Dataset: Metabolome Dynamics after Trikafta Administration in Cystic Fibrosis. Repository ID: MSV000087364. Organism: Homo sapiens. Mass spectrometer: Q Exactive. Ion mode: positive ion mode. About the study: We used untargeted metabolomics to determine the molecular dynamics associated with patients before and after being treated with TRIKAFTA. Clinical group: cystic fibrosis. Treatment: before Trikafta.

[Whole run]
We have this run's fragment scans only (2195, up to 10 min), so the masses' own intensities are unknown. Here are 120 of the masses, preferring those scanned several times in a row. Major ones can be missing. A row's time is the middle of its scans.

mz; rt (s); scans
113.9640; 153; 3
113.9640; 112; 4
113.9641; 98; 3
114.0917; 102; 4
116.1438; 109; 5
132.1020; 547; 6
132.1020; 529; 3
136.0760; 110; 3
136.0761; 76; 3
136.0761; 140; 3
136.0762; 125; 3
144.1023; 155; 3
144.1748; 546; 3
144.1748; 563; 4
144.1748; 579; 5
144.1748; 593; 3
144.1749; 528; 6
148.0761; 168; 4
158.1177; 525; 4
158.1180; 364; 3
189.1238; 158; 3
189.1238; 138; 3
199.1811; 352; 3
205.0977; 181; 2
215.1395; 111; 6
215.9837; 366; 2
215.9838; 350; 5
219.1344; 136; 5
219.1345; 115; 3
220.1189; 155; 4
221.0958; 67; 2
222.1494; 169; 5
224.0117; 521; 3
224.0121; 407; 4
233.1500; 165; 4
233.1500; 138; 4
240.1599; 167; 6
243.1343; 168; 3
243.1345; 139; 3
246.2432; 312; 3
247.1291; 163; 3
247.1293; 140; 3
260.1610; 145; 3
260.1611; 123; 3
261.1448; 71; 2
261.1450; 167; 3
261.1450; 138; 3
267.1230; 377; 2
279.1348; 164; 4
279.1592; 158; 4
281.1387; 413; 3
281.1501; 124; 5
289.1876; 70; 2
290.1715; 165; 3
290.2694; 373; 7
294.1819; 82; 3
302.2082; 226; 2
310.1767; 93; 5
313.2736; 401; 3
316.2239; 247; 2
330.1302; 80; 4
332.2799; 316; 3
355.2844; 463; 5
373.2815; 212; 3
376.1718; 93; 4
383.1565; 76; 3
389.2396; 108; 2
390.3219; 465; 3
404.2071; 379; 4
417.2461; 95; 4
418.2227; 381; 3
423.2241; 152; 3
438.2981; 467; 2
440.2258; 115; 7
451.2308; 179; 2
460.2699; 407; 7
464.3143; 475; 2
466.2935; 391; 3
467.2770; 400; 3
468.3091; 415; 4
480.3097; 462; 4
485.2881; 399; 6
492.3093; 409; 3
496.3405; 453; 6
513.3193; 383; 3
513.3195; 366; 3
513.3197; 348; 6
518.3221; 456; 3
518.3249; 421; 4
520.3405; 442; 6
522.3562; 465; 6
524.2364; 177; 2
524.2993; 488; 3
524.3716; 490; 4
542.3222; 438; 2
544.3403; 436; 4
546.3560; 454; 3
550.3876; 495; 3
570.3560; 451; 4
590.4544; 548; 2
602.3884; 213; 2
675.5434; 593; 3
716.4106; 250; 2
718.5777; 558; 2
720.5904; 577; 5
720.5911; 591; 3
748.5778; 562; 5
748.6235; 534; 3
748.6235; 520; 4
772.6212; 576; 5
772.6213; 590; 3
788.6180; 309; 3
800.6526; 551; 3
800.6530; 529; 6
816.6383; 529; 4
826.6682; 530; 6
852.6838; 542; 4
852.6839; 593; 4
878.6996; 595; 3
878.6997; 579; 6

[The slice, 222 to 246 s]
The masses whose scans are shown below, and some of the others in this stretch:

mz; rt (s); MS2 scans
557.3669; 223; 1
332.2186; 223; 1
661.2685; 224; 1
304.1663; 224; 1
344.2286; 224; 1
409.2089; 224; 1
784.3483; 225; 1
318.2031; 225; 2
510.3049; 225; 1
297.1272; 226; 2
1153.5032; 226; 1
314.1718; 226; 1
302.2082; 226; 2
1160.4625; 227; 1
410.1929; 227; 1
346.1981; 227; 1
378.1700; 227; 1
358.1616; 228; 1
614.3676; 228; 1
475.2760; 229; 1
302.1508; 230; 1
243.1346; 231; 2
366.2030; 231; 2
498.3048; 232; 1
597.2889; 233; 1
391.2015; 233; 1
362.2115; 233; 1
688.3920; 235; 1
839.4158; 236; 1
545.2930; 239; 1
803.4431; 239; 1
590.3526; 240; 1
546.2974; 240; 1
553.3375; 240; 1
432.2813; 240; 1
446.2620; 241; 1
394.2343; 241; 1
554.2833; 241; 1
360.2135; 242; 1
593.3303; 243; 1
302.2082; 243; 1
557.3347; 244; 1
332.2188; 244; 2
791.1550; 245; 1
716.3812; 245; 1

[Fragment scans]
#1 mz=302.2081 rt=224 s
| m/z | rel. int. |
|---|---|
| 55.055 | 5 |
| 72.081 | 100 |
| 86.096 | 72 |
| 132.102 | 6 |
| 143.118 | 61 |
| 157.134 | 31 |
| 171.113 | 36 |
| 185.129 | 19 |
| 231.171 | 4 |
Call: C14H28N3O4+; most likely C14H27N3O4 as [M+H]+. No structure assigned. (p = 0.98).
Structure candidates for C14H27N3O4 [M+H]+, most likely first:
Ala-Val-Ile, CCC(C)C(NC(=O)C(NC(=O)C(C)N)C(C)C)C(=O)O 18%
Ala-Val-Leu, CC(C)CC(NC(=O)C(NC(=O)C(C)N)C(C)C)C(=O)O 12%
something else 70%
Peak formulas, by exact mass:
m/z 55.055 C4H7+
m/z 72.081 C4H10N+
m/z 86.096 C5H12N+
m/z 132.102 C6H14NO2+ loss of C8H14N2O2
m/z 143.118 C7H15N2O+ loss of C7H13NO3
m/z 157.134 C8H17N2O+ loss of C6H11NO3
m/z 171.113 C8H15N2O2+ loss of C6H13NO2
m/z 185.129 C9H17N2O2+ loss of C5H11NO2
m/z 231.171 C11H23N2O3+ loss of C3H5NO

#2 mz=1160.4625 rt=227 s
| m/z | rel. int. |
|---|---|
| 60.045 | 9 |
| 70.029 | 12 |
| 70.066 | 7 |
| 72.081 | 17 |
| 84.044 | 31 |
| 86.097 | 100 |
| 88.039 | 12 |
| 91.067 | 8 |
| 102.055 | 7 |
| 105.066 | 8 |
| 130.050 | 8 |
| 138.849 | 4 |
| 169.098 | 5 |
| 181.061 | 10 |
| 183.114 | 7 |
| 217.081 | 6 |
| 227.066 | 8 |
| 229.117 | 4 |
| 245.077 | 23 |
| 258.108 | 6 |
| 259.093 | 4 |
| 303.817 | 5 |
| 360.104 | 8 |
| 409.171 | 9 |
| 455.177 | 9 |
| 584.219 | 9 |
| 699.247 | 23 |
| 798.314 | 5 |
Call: Small ions: 130.050 C5H8NO3+, 105.066 C3H9N2O2+, 102.055 C4H8NO2+, 88.039 C3H6NO2+, 86.097 C5H12N+, 84.044 C4H6NO+, 72.081 C4H10N+, 70.066 C4H8N+, 70.029 C3H4NO+, 60.045 C2H6NO+. No formula scored well. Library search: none.

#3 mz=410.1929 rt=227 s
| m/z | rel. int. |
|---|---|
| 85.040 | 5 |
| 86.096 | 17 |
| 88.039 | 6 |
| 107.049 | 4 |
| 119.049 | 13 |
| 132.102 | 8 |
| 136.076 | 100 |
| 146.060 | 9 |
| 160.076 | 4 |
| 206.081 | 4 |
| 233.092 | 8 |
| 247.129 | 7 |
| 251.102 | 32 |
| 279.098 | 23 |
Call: [M+H]+ of C19H27N3O7; a weak lead is Tyr-Ile-Asp, CCC(C)C(NC(=O)C(N)Cc1ccc(O)cc1)C(=O)NC(CC(=O)O)C(=O)O or something close to it. (p = 0.52).
Peak formulas, by exact mass:
m/z 85.040 C3H5N2O+
m/z 86.096 C5H12N+
m/z 88.039 C3H6NO2+
m/z 107.049 C7H7O+
m/z 119.049 C8H7O+
m/z 132.102 C6H14NO2+
m/z 136.076 C8H10NO+
m/z 146.060 C9H8NO+
m/z 160.076 C10H10NO+
m/z 206.081 C11H12NO3+
m/z 233.092 C12H13N2O3+ loss of C7H15NO4
m/z 247.129 C10H19N2O5+ loss of C9H9NO2
m/z 251.102 C12H15N2O4+ loss of C7H13NO3
m/z 279.098 C13H15N2O5+ loss of C6H13NO2

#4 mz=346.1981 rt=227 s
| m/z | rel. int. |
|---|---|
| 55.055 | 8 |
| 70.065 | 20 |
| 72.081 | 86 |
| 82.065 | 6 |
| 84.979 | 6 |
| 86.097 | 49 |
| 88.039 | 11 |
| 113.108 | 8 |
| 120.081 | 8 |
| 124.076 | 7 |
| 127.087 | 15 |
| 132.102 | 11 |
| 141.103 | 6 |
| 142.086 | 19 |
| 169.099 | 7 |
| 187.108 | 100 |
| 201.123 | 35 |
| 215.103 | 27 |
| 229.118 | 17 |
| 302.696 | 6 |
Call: C15H28N3O6+; most likely C15H27N3O6 as [M+H]+. No structure assigned. (p = 0.98).
Structure candidates for C15H27N3O6 [M+H]+, most likely first:
Val-Asp-Ile, CCC(C)C(NC(=O)C(CC(=O)O)NC(=O)C(N)C(C)C)C(=O)O 9%
Val-Asp-Leu, CC(C)CC(NC(=O)C(CC(=O)O)NC(=O)C(N)C(C)C)C(=O)O 7%
something else 84%
Peak formulas, by exact mass:
m/z 55.055 C4H7+
m/z 70.065 C4H8N+
m/z 72.081 C4H10N+
m/z 82.065 C5H8N+
m/z 86.097 C5H12N+
m/z 88.039 C3H6NO2+
m/z 113.108 C6H13N2+
m/z 120.081 C8H10N+
m/z 124.076 C7H10NO+
m/z 127.087 C6H11N2O+
m/z 132.102 C6H14NO2+
m/z 141.103 C7H13N2O+
m/z 142.086 C7H12NO2+
m/z 187.108 C8H15N2O3+ loss of C7H13NO3
m/z 201.123 C9H17N2O3+ loss of C6H11NO3
m/z 215.103 C9H15N2O4+ loss of C6H13NO2
m/z 229.118 C10H17N2O4+ loss of C5H11NO2

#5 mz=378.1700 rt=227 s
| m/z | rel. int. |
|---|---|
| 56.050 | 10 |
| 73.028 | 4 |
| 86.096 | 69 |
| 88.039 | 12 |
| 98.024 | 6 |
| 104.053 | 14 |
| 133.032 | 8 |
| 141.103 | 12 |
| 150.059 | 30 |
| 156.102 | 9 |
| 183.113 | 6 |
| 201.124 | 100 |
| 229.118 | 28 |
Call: [M+H]+ of C15H27N3O6S; a weak lead is Asp-Leu-Met, CSCCC(NC(=O)C(CC(C)C)NC(=O)C(N)CC(=O)O)C(=O)O or something close to it. (p = 0.52).
Structure candidates for C15H27N3O6S [M+H]+, most likely first:
Asp-Leu-Met, CSCCC(NC(=O)C(CC(C)C)NC(=O)C(N)CC(=O)O)C(=O)O 18%
Asp-Ile-Met, CCC(C)C(NC(=O)C(N)CC(=O)O)C(=O)NC(CCSC)C(=O)O 5%
something else 77%
Peak formulas, by exact mass:
m/z 56.050 C3H6N+
m/z 73.028 C3H5O2+
m/z 86.096 C5H12N+
m/z 88.039 C3H6NO2+
m/z 98.024 C4H4NO2+
m/z 104.053 C4H10NS+
m/z 133.032 C5H9O2S+
m/z 141.103 C7H13N2O+
m/z 150.059 C5H12NO2S+
m/z 156.102 C8H14NO2+
m/z 183.113 C9H15N2O2+ loss of C6H13NO4S
m/z 201.124 C9H17N2O3+ loss of C6H11NO3S
m/z 229.118 C10H17N2O4+ loss of C5H11NO2S

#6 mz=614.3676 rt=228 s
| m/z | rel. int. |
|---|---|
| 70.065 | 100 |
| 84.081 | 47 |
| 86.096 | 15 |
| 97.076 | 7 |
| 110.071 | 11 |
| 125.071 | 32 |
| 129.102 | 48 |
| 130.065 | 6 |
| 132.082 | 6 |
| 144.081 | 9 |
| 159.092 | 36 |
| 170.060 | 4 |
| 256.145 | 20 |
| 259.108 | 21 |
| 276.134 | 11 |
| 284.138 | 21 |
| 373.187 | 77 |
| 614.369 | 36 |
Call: C31H48N7O6+; most likely C31H47N7O6 as [M+H]+. No structure assigned. (p = 0.98). Class: Polypeptides.
Peak formulas, by exact mass:
m/z 70.065 C4H8N+
m/z 84.081 C5H10N+
m/z 86.096 C5H12N+
m/z 97.076 C5H9N2+
m/z 110.071 C5H8N3+
m/z 125.071 C6H9N2O+
m/z 129.102 C6H13N2O+
m/z 130.065 C9H8N+
m/z 132.082 C9H10N+
m/z 144.081 C10H10N+
m/z 159.092 C10H11N2+
m/z 170.060 C11H8NO+
m/z 256.145 C15H18N3O+
m/z 259.108 C14H15N2O3+
m/z 276.134 C14H18N3O3+
m/z 373.187 C19H25N4O4+
m/z 614.369 precursor

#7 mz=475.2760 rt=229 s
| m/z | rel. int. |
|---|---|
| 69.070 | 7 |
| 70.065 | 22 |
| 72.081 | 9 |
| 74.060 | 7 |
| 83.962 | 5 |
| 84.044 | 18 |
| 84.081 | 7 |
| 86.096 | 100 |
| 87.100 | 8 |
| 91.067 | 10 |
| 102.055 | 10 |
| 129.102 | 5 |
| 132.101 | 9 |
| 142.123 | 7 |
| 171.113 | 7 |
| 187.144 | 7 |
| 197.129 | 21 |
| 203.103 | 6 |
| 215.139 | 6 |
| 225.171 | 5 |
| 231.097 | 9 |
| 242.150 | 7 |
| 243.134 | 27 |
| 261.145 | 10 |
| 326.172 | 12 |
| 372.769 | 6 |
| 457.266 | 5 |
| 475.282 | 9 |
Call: C21H39N4O8+; most likely C21H38N4O8 as [M+H]+. No structure assigned. (p = 0.83).
Peak formulas, by exact mass:
m/z 69.070 C5H9+
m/z 70.065 C4H8N+
m/z 72.081 C4H10N+
m/z 74.060 C3H8NO+
m/z 84.044 C4H6NO+
m/z 84.081 C5H10N+
m/z 86.096 C5H12N+
m/z 102.055 C4H8NO2+
m/z 129.102 C6H13N2O+
m/z 132.101 C6H14NO2+
m/z 142.123 C8H16NO+
m/z 171.113 C8H15N2O2+
m/z 187.144 C9H19N2O2+
m/z 197.129 C10H17N2O2+
m/z 203.103 C8H15N2O4+
m/z 215.139 C10H19N2O3+
m/z 225.171 C11H21N4O+
m/z 231.097 C9H15N2O5+
m/z 242.150 C11H20N3O3+
m/z 243.134 C11H19N2O4+
m/z 261.145 C11H21N2O5+
m/z 326.172 C15H24N3O5+ loss of C6H15NO3
m/z 457.266 C21H37N4O7+ loss of H2O
m/z 475.282 precursor

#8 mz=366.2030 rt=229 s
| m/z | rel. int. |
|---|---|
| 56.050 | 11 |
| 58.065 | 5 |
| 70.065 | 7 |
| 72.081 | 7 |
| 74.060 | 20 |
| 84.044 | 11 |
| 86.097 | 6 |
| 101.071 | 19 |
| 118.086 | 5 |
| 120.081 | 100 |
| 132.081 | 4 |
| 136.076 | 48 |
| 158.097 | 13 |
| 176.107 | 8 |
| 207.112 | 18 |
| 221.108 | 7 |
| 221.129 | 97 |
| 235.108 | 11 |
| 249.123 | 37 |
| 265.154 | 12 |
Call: [M+H]+ of C18H27N3O5; a weak lead is Thr-Phe-Val, CC(C)C(NC(=O)C(Cc1ccccc1)NC(=O)C(N)C(C)O)C(=O)O or something close to it. (p = 0.70).
Peak formulas, by exact mass:
m/z 56.050 C3H6N+
m/z 58.065 C3H8N+
m/z 70.065 C4H8N+
m/z 72.081 C4H10N+
m/z 74.060 C3H8NO+
m/z 84.044 C4H6NO+
m/z 86.097 C5H12N+
m/z 101.071 C4H9N2O+
m/z 118.086 C5H12NO2+
m/z 120.081 C8H10N+
m/z 132.081 C9H10N+
m/z 136.076 C8H10NO+
m/z 158.097 C11H12N+
m/z 176.107 C11H14NO+ loss of C7H14N2O4
m/z 207.112 C11H15N2O2+ loss of C7H13NO3
m/z 221.108 C15H13N2+
m/z 221.129 C12H17N2O2+ loss of C6H11NO3
m/z 235.108 C12H15N2O3+ loss of C6H13NO2
m/z 249.123 C13H17N2O3+ loss of C5H11NO2
m/z 265.154 C14H21N2O3+ loss of C4H7NO2

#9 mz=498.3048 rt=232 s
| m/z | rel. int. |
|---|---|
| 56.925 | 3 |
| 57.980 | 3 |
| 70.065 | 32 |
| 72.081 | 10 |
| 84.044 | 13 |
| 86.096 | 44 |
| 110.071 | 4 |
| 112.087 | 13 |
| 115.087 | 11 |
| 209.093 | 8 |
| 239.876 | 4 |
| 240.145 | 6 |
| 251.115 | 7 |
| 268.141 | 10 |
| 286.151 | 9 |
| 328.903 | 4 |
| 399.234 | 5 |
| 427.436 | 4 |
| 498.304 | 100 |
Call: C22H40N7O6+; most likely C22H39N7O6 as [M+H]+. No structure assigned. (p = 0.85).
Structure candidates for C22H39N7O6 [M+H]+, most likely first:
CC(C)CC(NC(=O)C(CCCNC(=N)N)NC(=O)C1CCC(=O)N1)C(=O)NC(C(=O)O)C(C)C (in silico) 12%
something else 88%
Peak formulas, by exact mass:
m/z 70.065 C4H8N+
m/z 72.081 C4H10N+
m/z 84.044 C4H6NO+
m/z 86.096 C5H12N+
m/z 110.071 C5H8N3+
m/z 112.087 C5H10N3+
m/z 115.087 C5H11N2O+
m/z 209.093 C10H13N2O3+
m/z 251.115 C11H15N4O3+
m/z 268.141 C11H18N5O3+
m/z 286.151 C11H20N5O4+
m/z 399.234 C17H31N6O5+ loss of C5H9NO
m/z 498.304 precursor

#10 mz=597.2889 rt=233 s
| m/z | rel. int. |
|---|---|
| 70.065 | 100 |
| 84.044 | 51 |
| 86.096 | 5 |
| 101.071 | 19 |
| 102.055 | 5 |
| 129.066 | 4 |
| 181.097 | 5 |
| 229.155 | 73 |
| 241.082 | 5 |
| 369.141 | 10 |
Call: C26H41N6O10+; most likely C26H40N6O10 as [M+H]+. No structure assigned. (p = 0.82).
Peak formulas, by exact mass:
m/z 70.065 C4H8N+
m/z 84.044 C4H6NO+
m/z 86.096 C5H12N+
m/z 101.071 C4H9N2O+
m/z 102.055 C4H8NO2+
m/z 129.066 C5H9N2O2+
m/z 181.097 C9H13N2O2+
m/z 229.155 C11H21N2O3+
m/z 241.082 C10H13N2O5+
m/z 369.141 C15H21N4O7+

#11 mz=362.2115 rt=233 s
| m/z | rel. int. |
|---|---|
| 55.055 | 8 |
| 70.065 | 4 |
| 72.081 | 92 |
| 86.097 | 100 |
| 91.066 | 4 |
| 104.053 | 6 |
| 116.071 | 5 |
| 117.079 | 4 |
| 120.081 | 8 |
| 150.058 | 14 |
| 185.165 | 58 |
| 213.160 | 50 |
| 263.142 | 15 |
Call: C16H32N3O4S+; most likely C16H31N3O4S as [M+H]+. No structure assigned. (p = 0.98).
Structure candidates for C16H31N3O4S [M+H]+, most likely first:
Ile-Val-Met, CCC(C)C(N)C(=O)NC(C(=O)NC(CCSC)C(=O)O)C(C)C 19%
Leu-Val-Met, CSCCC(NC(=O)C(NC(=O)C(N)CC(C)C)C(C)C)C(=O)O 5%
Val-Ile-Met, CCC(C)C(NC(=O)C(N)C(C)C)C(=O)NC(CCSC)C(=O)O 4%
something else 72%
Peak formulas, by exact mass:
m/z 55.055 C4H7+
m/z 70.065 C4H8N+
m/z 72.081 C4H10N+
m/z 86.097 C5H12N+
m/z 104.053 C4H10NS+
m/z 116.071 C5H10NO2+
m/z 120.081 C8H10N+
m/z 150.058 C5H12NO2S+
m/z 185.165 C10H21N2O+ loss of C6H11NO3S
m/z 213.160 C11H21N2O2+ loss of C5H11NO2S
m/z 263.142 C11H23N2O3S+ loss of C5H9NO

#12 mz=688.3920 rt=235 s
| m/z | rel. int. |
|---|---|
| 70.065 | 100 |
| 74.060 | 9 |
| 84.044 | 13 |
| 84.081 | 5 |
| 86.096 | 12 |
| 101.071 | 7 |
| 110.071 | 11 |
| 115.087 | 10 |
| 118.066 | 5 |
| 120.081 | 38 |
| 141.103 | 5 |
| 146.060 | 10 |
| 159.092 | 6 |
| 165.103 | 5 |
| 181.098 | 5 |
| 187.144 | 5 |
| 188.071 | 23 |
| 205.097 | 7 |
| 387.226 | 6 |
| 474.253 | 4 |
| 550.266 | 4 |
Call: Small ions: 159.092 C10H11N2+, 120.081 C8H10N+, 115.087 C5H11N2O+, 110.071 C5H8N3+, 101.071 C4H9N2O+, 86.096 C5H12N+, 84.081 C5H10N+, 84.044 C4H6NO+, 74.060 C3H8NO+, 70.065 C4H8N+. No formula scored well. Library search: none.

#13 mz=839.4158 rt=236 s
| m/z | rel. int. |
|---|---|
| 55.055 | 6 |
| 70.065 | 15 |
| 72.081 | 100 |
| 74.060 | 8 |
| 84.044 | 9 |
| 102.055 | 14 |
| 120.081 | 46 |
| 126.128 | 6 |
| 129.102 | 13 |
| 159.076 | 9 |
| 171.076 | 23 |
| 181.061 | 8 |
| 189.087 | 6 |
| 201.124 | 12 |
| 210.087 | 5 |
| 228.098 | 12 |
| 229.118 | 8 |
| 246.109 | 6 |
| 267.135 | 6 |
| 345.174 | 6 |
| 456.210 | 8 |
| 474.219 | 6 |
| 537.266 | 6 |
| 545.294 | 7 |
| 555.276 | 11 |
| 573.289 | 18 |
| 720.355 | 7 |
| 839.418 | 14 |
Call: Best ion formula, uncertain: C35H60N8NaO14+. This ion alone may not settle the call. (p = 0.68).
Peak formulas, by exact mass:
m/z 55.055 C4H7+
m/z 70.065 C4H8N+
m/z 72.081 C4H10N+
m/z 74.060 C3H8NO+
m/z 84.044 C4H6NO+
m/z 102.055 C4H8NO2+
m/z 120.081 C8H10N+
m/z 126.128 C8H16N+
m/z 129.102 C6H13N2O+
m/z 159.076 C6H11N2O3+
m/z 171.076 C7H11N2O3+
m/z 181.061 C8H9N2O3+
m/z 201.124 C9H17N2O3+
m/z 210.087 C9H12N3O3+
m/z 839.418 precursor

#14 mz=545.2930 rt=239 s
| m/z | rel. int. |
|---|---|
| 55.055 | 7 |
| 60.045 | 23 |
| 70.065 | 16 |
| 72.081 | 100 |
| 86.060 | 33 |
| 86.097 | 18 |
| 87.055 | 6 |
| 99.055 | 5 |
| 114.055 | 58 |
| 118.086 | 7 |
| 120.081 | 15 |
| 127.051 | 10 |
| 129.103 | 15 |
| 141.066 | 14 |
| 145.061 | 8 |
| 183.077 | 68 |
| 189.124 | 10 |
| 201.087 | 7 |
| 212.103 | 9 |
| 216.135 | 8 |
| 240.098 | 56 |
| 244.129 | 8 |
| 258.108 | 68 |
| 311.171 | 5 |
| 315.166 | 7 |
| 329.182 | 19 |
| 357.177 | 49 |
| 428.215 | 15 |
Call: C23H41N6O9+; most likely C23H40N6O9 as [M+H]+. No structure assigned. (p = 0.89). Class: Polypeptides.
Structure candidates for C23H40N6O9 [M+H]+, most likely first:
CC(=O)NC(C)C(=O)NC(CO)C(=O)NCC(=O)NC(C(=O)NC(C)C(=O)NC(C(=O)O)C(C)C)C(C)C (in silico) 18%
something else 82%
Peak formulas, by exact mass:
m/z 55.055 C4H7+
m/z 60.045 C2H6NO+
m/z 70.065 C4H8N+
m/z 72.081 C4H10N+
m/z 86.060 C4H8NO+
m/z 86.097 C5H12N+
m/z 87.055 C3H7N2O+
m/z 99.055 C4H7N2O+
m/z 114.055 C5H8NO2+
m/z 118.086 C5H12NO2+
m/z 120.081 C8H10N+
m/z 127.051 C5H7N2O2+
m/z 129.103 C6H13N2O+
m/z 141.066 C6H9N2O2+
m/z 145.061 C5H9N2O3+
m/z 183.077 C8H11N2O3+
m/z 189.124 C8H17N2O3+
m/z 201.087 C8H13N2O4+
m/z 212.103 C9H14N3O3+
m/z 216.135 C9H18N3O3+
m/z 240.098 C10H14N3O4+
m/z 244.129 C10H18N3O4+
m/z 258.108 C10H16N3O5+
m/z 357.177 C15H25N4O6+ loss of C8H16N2O3
m/z 428.215 C18H30N5O7+ loss of C5H11NO2

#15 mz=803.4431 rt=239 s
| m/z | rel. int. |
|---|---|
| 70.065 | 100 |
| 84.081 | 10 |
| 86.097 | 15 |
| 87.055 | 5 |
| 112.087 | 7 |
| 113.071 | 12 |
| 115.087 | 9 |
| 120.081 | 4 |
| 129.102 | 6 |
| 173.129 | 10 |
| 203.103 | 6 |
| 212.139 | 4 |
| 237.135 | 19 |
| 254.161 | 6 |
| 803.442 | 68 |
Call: Best ion formula, uncertain: C37H59N10O10+. (p = 0.62). Class: Polypeptides.
Peak formulas, by exact mass:
m/z 70.065 C4H8N+
m/z 84.081 C5H10N+
m/z 86.097 C5H12N+
m/z 87.055 C3H7N2O+
m/z 112.087 C5H10N3+
m/z 113.071 C5H9N2O+
m/z 115.087 C5H11N2O+
m/z 120.081 C8H10N+
m/z 129.102 C6H13N2O+
m/z 173.129 C8H17N2O2+
m/z 203.103 C8H15N2O4+
m/z 212.139 C10H18N3O2+
m/z 237.135 C11H17N4O2+
m/z 803.442 precursor

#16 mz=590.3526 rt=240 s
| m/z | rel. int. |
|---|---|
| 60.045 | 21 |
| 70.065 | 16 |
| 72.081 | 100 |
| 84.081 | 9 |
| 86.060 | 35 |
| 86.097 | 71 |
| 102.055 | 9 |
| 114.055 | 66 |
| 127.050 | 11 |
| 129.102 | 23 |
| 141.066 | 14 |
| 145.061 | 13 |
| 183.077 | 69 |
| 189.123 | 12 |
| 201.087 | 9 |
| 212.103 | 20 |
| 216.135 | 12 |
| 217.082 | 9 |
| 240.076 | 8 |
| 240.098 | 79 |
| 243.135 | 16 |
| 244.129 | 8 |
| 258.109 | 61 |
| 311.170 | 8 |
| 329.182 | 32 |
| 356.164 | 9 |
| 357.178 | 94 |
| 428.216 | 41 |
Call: Small ions: 145.061 C5H9N2O3+, 141.066 C6H9N2O2+, 129.102 C6H13N2O+, 127.050 C5H7N2O2+, 114.055 C5H8NO2+, 102.055 C4H8NO2+, 86.097 C5H12N+, 86.060 C4H8NO+, 84.081 C5H10N+, 72.081 C4H10N+, 70.065 C4H8N+, 60.045 C2H6NO+. No formula scored well. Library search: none.

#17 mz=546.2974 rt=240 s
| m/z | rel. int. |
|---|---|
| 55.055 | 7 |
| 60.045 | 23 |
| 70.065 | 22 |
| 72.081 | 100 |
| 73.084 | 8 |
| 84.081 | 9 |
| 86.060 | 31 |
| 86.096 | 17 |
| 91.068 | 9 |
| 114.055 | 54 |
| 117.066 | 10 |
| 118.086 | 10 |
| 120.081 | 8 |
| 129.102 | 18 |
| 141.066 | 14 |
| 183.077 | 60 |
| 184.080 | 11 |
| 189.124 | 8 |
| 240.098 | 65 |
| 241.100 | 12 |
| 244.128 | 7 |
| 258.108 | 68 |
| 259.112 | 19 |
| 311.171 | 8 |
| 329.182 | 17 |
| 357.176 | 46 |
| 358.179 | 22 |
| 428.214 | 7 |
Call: C23H41N6O9+; most likely C23H40N6O9 as [M+H]+. No structure assigned. The selected precursor is its M+1 isotope peak. (p = 0.78)

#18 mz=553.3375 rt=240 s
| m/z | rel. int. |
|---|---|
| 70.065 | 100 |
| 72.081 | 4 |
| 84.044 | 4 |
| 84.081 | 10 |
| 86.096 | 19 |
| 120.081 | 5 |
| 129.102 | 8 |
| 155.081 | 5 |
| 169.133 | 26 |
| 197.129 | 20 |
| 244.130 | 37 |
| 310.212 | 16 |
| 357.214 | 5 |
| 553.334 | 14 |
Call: Small ions: 129.102 C6H13N2O+, 120.081 C8H10N+, 86.096 C5H12N+, 84.081 C5H10N+, 70.065 C4H8N+. No formula scored well. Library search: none.

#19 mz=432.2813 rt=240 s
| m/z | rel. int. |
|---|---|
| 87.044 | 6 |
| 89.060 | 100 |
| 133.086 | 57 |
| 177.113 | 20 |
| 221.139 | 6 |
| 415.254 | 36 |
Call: [M+NH4]+ of C18H38O10, probably Nonaethylene glycol, OCCOCCOCCOCCOCCOCCOCCOCCOCCO. (p = 0.88). Class: Organooxygen compounds.
Structure candidates for C18H38O10 [M+NH4]+, most likely first:
Nonaethylene glycol, OCCOCCOCCOCCOCCOCCOCCOCCOCCO 88%
something else 12%
Peak formulas, by exact mass:
m/z 87.044 C4H7O2+
m/z 89.060 C4H9O2+ (piece *CCOCCO)
m/z 133.086 C6H13O3+ (piece *CCOCCOCCO)
m/z 177.113 C8H17O4+ (piece *CCOCCOCCOCCO)
m/z 221.139 C10H21O5+ (piece *CCOCCOCCOCCOCCO)
m/z 415.254 C18H39O10+ loss of NH3

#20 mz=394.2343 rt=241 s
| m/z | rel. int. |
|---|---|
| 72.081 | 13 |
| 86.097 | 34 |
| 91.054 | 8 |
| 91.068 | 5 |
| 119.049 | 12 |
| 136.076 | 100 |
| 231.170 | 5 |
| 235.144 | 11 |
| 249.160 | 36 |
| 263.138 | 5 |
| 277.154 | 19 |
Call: [M+H]+ of C20H31N3O5; a weak lead is Tyr-Leu-Val, CC(C)CC(NC(=O)C(N)Cc1ccc(O)cc1)C(=O)NC(C(=O)O)C(C)C or something close to it. (p = 0.53). Class: Carboxylic acids and derivatives.
Structure candidates for C20H31N3O5 [M+H]+, most likely first:
Tyr-Leu-Val, CC(C)CC(NC(=O)C(N)Cc1ccc(O)cc1)C(=O)NC(C(=O)O)C(C)C 35%
Tyr-Ile-Val, CCC(C)C(NC(=O)C(N)Cc1ccc(O)cc1)C(=O)NC(C(=O)O)C(C)C 5%
Tyr-Val-Leu, CC(C)CC(NC(=O)C(NC(=O)C(N)Cc1ccc(O)cc1)C(C)C)C(=O)O 4%
something else 56%
Peak formulas, by exact mass:
m/z 72.081 C4H10N+
m/z 86.097 C5H12N+
m/z 91.054 C7H7+
m/z 119.049 C8H7O+
m/z 136.076 C8H10NO+
m/z 231.170 C11H23N2O3+ loss of C9H9NO2
m/z 235.144 C13H19N2O2+ loss of C7H13NO3
m/z 249.160 C14H21N2O2+ loss of C6H11NO3
m/z 263.138 C14H19N2O3+ loss of C6H13NO2
m/z 277.154 C15H21N2O3+ loss of C5H11NO2

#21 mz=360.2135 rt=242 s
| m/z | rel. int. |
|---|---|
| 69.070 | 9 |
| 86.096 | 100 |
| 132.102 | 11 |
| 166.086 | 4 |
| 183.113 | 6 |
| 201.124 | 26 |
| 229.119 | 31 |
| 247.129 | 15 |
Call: C16H30N3O6+; most likely C16H29N3O6 as [M+H]+. No structure assigned. (p = 0.99).
Structure candidates for C16H29N3O6 [M+H]+, most likely first:
Ile-Asp-Ile, CCC(C)C(N)C(=O)NC(CC(=O)O)C(=O)NC(C(=O)O)C(C)CC 13%
Leu-Asp-Ile, CCC(C)C(NC(=O)C(CC(=O)O)NC(=O)C(N)CC(C)C)C(=O)O 8%
Ile-Asp-Leu, CCC(C)C(N)C(=O)NC(CC(=O)O)C(=O)NC(CC(C)C)C(=O)O 6%
Leu-Asp-Leu, CC(C)CC(N)C(=O)NC(CC(=O)O)C(=O)NC(CC(C)C)C(=O)O 6%
something else 67%
Peak formulas, by exact mass:
m/z 69.070 C5H9+
m/z 86.096 C5H12N+
m/z 132.102 C6H14NO2+
m/z 166.086 C9H12NO2+ loss of C7H18N2O4
m/z 183.113 C9H15N2O2+ loss of C7H15NO4
m/z 201.124 C9H17N2O3+ loss of C7H13NO3
m/z 229.119 C10H17N2O4+ loss of C6H13NO2
m/z 247.129 C10H19N2O5+ loss of C6H11NO

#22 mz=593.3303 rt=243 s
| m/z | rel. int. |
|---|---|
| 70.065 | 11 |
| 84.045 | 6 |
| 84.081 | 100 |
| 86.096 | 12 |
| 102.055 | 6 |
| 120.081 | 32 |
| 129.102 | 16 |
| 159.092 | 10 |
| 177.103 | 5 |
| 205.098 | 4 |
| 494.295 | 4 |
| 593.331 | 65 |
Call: Best ion formula, uncertain: C28H45N6O8+. This ion alone may not settle the call. (p = 0.65).
Peak formulas, by exact mass:
m/z 70.065 C4H8N+
m/z 84.045 C4H6NO+
m/z 84.081 C5H10N+
m/z 86.096 C5H12N+
m/z 102.055 C4H8NO2+
m/z 120.081 C8H10N+
m/z 129.102 C6H13N2O+
m/z 159.092 C10H11N2+
m/z 177.103 C10H13N2O+
m/z 205.098 C11H13N2O2+
m/z 593.331 precursor

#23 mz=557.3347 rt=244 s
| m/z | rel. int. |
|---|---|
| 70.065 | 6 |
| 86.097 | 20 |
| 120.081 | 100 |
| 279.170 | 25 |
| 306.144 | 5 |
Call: Best ion formula, uncertain: C30H45N4O6+. (p = 0.86).
Peak formulas, by exact mass:
m/z 70.065 C4H8N+
m/z 86.097 C5H12N+
m/z 120.081 C8H10N+
m/z 279.170 C15H23N2O3+
m/z 306.144 C15H20N3O4+

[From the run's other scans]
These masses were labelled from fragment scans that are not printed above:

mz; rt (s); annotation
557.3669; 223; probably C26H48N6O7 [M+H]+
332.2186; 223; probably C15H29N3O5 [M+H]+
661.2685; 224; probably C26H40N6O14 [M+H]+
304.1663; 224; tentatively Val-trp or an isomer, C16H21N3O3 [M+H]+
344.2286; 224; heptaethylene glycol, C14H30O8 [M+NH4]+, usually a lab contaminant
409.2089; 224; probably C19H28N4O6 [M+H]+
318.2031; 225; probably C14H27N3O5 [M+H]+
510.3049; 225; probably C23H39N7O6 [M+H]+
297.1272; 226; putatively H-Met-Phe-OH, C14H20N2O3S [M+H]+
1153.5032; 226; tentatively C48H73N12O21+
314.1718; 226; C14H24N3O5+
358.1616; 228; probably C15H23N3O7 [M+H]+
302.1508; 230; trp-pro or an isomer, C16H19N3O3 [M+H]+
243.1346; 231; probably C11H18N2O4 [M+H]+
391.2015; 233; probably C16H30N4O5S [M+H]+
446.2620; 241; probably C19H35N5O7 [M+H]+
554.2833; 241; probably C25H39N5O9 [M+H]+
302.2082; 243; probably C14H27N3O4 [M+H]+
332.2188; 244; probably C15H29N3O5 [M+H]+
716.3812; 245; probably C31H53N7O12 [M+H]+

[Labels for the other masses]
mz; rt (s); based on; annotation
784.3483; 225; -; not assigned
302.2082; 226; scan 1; probably C14H27N3O4 [M+H]+
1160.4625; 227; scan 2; not assigned
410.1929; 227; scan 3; tentatively Tyr-Ile-Asp or an isomer, C19H27N3O7 [M+H]+
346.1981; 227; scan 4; probably C15H27N3O6 [M+H]+
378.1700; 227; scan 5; tentatively Asp-Leu-Met or an isomer, C15H27N3O6S [M+H]+
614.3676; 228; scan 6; probably C31H47N7O6 [M+H]+
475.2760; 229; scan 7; probably C21H38N4O8 [M+H]+
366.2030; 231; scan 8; tentatively Thr-Phe-Val or an isomer, C18H27N3O5 [M+H]+
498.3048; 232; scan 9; probably C22H39N7O6 [M+H]+
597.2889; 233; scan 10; probably C26H40N6O10 [M+H]+
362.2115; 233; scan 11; probably C16H31N3O4S [M+H]+
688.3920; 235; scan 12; not assigned
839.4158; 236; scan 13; tentatively C35H60N8NaO14+
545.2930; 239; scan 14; probably C23H40N6O9 [M+H]+
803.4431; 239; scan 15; tentatively C37H59N10O10+
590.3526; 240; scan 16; not assigned
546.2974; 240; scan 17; perhaps an isotope peak of C23H41N6O9+
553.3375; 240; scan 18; not assigned
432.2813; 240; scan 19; likely Nonaethylene glycol, C18H38O10 [M+NH4]+, usually a lab contaminant
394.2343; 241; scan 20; tentatively Tyr-Leu-Val or an isomer, C20H31N3O5 [M+H]+
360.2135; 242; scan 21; probably C16H29N3O6 [M+H]+
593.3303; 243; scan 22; tentatively C28H45N6O8+
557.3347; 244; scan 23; tentatively C30H45N4O6+
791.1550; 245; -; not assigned